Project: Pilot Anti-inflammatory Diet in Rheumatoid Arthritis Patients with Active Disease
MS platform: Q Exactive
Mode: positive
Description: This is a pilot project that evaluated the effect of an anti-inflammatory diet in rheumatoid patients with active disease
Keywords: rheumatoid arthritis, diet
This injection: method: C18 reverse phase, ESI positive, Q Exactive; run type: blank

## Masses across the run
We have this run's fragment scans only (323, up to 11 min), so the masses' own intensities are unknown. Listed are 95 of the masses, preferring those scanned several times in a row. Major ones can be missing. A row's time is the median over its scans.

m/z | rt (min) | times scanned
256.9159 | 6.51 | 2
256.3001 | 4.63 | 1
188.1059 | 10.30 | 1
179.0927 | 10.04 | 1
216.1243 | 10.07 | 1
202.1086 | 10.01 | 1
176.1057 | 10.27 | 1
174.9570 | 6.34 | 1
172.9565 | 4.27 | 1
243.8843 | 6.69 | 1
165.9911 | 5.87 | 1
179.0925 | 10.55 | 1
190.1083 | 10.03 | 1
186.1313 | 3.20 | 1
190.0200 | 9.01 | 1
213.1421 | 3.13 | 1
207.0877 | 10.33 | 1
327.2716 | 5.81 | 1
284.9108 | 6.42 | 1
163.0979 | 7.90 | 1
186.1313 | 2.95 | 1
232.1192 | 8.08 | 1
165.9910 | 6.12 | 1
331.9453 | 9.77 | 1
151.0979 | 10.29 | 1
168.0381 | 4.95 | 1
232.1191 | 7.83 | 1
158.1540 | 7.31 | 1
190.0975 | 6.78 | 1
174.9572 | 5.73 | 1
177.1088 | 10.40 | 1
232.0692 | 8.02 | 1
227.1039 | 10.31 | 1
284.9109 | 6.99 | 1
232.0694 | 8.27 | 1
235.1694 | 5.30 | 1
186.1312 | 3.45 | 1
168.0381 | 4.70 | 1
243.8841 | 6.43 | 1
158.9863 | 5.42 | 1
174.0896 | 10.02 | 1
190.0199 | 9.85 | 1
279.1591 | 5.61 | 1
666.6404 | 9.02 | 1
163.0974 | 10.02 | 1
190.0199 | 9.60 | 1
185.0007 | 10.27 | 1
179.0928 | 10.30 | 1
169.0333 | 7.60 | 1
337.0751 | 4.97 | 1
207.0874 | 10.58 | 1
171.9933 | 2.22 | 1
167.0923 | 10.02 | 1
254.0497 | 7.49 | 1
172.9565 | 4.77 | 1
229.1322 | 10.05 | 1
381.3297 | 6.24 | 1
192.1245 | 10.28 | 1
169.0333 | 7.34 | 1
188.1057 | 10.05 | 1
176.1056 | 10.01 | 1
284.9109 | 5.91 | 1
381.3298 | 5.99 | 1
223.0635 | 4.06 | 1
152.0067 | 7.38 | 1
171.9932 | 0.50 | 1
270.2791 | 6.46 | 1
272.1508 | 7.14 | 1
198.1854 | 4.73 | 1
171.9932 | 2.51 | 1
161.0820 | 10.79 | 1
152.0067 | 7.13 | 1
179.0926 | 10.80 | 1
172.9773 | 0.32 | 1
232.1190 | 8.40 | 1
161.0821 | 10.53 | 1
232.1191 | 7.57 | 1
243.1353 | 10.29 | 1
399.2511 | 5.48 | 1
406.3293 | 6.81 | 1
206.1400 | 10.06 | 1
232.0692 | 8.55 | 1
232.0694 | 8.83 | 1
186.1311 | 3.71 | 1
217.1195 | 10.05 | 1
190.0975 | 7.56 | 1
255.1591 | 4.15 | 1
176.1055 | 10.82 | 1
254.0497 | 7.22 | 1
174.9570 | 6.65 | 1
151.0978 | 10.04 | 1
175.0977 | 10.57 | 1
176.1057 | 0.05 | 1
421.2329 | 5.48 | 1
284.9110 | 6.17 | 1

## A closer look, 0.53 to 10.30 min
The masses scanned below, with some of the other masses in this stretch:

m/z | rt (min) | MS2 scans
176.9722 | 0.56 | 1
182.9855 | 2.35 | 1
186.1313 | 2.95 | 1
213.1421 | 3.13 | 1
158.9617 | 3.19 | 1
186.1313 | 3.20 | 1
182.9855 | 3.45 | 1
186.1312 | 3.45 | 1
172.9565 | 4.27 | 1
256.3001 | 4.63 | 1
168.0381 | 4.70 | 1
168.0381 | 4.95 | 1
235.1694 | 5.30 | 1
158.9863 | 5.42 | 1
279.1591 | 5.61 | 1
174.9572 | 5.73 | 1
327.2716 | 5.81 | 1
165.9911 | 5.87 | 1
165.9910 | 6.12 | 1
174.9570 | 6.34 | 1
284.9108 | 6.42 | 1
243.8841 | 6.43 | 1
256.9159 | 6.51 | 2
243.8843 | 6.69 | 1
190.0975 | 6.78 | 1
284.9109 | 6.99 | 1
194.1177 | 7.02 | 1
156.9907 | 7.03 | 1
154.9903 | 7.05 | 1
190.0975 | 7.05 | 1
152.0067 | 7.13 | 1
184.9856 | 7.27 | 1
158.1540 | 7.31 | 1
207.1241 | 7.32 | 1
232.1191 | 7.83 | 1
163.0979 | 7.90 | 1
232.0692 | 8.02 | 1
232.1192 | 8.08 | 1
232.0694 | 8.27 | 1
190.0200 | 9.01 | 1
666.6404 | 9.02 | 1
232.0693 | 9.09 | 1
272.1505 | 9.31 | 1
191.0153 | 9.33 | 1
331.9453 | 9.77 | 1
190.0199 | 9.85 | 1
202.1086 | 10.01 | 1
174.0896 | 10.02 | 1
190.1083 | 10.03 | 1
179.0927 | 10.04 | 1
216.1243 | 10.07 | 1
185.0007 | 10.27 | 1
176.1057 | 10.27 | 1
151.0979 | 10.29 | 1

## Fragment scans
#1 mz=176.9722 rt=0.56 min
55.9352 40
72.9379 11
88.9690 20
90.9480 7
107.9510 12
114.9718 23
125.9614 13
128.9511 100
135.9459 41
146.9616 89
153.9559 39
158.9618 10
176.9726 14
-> Reads as inorganic or metal-containing ion. Confidence 0.80.

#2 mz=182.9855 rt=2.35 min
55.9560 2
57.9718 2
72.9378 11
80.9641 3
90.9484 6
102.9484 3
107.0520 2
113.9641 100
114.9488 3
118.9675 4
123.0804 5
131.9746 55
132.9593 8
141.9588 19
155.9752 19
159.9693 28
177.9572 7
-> Reads as inorganic or metal-containing ion. Confidence 0.80.

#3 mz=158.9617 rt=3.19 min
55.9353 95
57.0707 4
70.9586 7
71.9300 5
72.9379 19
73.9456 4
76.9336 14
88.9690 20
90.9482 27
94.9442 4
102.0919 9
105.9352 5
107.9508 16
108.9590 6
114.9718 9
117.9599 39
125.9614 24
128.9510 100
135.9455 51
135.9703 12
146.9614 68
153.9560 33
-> Reads as salt cluster ion. Confidence 0.80.

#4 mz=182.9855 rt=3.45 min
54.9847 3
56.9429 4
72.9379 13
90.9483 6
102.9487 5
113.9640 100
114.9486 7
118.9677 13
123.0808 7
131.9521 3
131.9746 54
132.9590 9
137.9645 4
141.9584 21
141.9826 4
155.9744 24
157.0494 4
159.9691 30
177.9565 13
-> Reads as inorganic or metal-containing ion. Confidence 0.80.

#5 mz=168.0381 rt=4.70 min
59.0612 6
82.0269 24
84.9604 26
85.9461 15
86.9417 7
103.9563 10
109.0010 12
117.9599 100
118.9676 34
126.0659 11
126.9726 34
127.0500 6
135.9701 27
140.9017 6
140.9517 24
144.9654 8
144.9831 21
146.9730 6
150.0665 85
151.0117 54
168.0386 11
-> Precursor loses NH3 to 151.0117. No confident formula. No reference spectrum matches.

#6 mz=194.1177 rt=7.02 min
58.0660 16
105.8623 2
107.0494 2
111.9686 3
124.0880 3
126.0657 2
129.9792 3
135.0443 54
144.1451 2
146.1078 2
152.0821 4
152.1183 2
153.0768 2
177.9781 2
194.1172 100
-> Ion C11H16NO2+, likely [M+H]+ of C11H15NO2; structure open. A better scan would help confirm this. Confidence 0.85.
Fragment ions: 194.1172 C11H16NO2+ precursor; 135.0443 C8H7O2+ (loss of C3H9N); 107.0494 C7H7O+ (loss of C4H9NO); 58.0660 C3H8N+
Candidates for C11H15NO2 [M+H]+, with the chance of each: 1,3-Benzodioxolylbutanamine, CCC(N)Cc1ccc2c(c1)OCO2 (0.09); CNC(C)Cc1cccc(C(=O)O)c1 (in silico) (0.05); other (0.86)

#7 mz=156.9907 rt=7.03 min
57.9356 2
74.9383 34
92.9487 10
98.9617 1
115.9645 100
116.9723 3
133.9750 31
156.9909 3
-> Reads as inorganic or metal-containing ion. Confidence 0.80.

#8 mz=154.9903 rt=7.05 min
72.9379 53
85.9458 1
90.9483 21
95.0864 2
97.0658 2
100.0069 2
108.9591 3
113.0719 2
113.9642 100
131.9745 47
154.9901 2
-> Reads as inorganic or metal-containing ion. Confidence 0.80.

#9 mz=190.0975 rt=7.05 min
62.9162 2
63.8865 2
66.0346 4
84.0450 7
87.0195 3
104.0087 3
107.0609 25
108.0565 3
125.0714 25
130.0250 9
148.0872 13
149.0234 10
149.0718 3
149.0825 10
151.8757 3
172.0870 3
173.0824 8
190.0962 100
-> Precursor loses H2O to 172.0870, C2H2O to 148.0872. Formula candidates: C10H12N3O+, score 0.93. If right, neutral C10H11N3O, [M+H]+. Under C10H12N3O+: peaks explained: 172.0870 C10H10N3+, 149.0718 C8H9N2O+, 148.0872 C8H10N3+, 125.0714 C6H9N2O+, 108.0565 C5H6N3+, 107.0609 C6H7N2+, 84.0450 C4H6NO+, 66.0346 C4H4N+. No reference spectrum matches.

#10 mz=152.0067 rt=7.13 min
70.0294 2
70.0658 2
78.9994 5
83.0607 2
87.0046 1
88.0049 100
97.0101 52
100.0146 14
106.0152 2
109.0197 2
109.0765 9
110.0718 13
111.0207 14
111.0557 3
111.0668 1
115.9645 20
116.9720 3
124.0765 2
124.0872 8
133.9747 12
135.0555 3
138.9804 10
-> Tentative composition C3H3N3NaO3+. Another ion of the same compound would help confirm this. Much of the strong signal is not assigned to this ion.

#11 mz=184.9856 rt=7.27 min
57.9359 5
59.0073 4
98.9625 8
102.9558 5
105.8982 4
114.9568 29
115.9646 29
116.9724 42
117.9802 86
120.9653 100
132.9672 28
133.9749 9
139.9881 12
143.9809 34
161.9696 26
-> Reads as inorganic or metal-containing ion. Confidence 0.80.

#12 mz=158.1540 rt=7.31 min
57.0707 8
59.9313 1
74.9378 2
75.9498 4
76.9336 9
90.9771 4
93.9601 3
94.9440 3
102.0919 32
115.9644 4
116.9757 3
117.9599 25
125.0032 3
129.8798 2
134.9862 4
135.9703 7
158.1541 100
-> Ion C9H20NO+, likely [M+H]+ of C9H19NO; structure open.

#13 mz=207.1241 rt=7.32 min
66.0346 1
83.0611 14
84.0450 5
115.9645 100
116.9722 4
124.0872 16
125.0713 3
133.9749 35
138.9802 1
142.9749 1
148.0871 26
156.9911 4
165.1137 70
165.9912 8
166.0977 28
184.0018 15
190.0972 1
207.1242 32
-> The ion is C10H15N4O+. Confidence 0.95.
Fragment ions: 207.1242 C10H15N4O+ precursor; 166.0977 C8H12N3O+ (loss of C2H3N); 165.1137 C8H13N4+ (loss of C2H2O); 148.0871 C8H10N3+ (loss of C2H5NO); 124.0872 C6H10N3+ (loss of C4H5NO); 84.0450 C4H6NO+; 83.0611 C4H7N2+

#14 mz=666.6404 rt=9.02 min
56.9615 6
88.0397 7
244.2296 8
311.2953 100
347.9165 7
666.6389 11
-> Tentative composition C42H84NO4+. Confidence 0.81.
Fragment ions: 666.6389 C42H84NO4+ precursor; 311.2953 C20H39O2+; 88.0397 C3H6NO2+

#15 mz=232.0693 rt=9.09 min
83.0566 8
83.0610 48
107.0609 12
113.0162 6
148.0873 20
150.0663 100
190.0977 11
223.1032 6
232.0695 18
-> No confident formula. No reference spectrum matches.

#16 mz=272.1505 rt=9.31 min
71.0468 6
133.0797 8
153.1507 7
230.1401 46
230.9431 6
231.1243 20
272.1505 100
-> Precursor loses C2H2O to 230.1401. No confident formula. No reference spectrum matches.

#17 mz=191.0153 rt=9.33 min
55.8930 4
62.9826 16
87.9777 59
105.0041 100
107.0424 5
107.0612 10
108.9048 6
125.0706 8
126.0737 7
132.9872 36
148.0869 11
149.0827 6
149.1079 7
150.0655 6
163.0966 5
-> No confident formula. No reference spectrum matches.

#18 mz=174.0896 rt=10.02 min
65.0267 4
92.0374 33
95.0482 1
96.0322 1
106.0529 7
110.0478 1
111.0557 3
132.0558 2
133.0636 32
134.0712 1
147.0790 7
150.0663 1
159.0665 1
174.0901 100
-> Precursor loses HCN to 147.0790. No confident formula. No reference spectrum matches.

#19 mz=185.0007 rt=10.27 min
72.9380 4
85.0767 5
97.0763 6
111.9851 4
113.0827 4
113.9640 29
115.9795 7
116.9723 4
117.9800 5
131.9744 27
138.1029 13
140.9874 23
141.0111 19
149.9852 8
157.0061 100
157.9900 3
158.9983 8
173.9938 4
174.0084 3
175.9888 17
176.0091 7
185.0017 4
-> Probably not a sample metabolite as such: iron adduct ion, FeC5H9N2O2+. Confidence 0.92.

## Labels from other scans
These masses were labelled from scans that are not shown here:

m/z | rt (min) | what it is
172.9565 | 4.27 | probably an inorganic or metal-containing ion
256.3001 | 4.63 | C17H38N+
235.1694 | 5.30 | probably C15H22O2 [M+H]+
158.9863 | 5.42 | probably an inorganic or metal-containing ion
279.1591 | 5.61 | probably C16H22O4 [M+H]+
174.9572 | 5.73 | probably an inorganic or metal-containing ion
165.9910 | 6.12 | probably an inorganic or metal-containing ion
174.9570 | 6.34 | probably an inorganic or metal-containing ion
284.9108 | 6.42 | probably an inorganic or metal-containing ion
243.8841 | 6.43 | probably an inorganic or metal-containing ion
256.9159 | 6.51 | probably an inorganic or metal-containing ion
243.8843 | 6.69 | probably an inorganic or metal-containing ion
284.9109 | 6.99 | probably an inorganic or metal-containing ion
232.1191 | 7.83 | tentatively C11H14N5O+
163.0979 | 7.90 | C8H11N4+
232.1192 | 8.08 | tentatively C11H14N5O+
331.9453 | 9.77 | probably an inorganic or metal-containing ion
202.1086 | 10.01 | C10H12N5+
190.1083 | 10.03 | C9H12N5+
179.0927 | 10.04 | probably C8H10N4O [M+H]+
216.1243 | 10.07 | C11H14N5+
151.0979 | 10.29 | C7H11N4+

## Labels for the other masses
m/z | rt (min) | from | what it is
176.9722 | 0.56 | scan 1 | probably an inorganic or metal-containing ion
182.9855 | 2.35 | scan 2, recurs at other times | probably an inorganic or metal-containing ion (perhaps background, or a peak's tail)
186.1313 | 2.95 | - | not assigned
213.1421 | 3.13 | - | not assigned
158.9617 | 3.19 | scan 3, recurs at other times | probably a salt cluster ion (perhaps background, or a peak's tail)
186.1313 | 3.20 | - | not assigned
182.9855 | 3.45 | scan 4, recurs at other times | probably an inorganic or metal-containing ion (perhaps background, or a peak's tail)
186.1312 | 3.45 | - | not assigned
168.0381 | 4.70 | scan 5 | not assigned
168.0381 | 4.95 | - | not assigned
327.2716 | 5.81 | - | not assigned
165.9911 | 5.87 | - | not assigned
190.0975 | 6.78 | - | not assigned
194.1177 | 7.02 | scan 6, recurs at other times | probably C11H15NO2 [M+H]+ (perhaps background, or a peak's tail)
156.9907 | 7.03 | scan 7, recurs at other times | probably an inorganic or metal-containing ion (perhaps background, or a peak's tail)
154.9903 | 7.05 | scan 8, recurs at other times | probably an inorganic or metal-containing ion (perhaps background, or a peak's tail)
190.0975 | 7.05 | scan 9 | not assigned
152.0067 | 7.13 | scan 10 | tentatively C3H3N3NaO3+ (the spectrum may be mixed)
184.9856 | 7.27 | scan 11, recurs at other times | probably an inorganic or metal-containing ion (perhaps background, or a peak's tail)
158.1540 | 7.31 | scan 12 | probably C9H19NO [M+H]+
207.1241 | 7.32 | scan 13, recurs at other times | C10H15N4O+ (perhaps background, or a peak's tail)
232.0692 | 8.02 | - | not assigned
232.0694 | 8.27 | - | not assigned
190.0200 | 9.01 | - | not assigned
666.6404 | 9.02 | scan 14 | tentatively C42H84NO4+
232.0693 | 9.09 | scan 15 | not assigned
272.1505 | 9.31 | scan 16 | not assigned
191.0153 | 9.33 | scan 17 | not assigned
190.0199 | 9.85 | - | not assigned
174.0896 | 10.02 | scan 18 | not assigned
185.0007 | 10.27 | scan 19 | probably an iron adduct ion
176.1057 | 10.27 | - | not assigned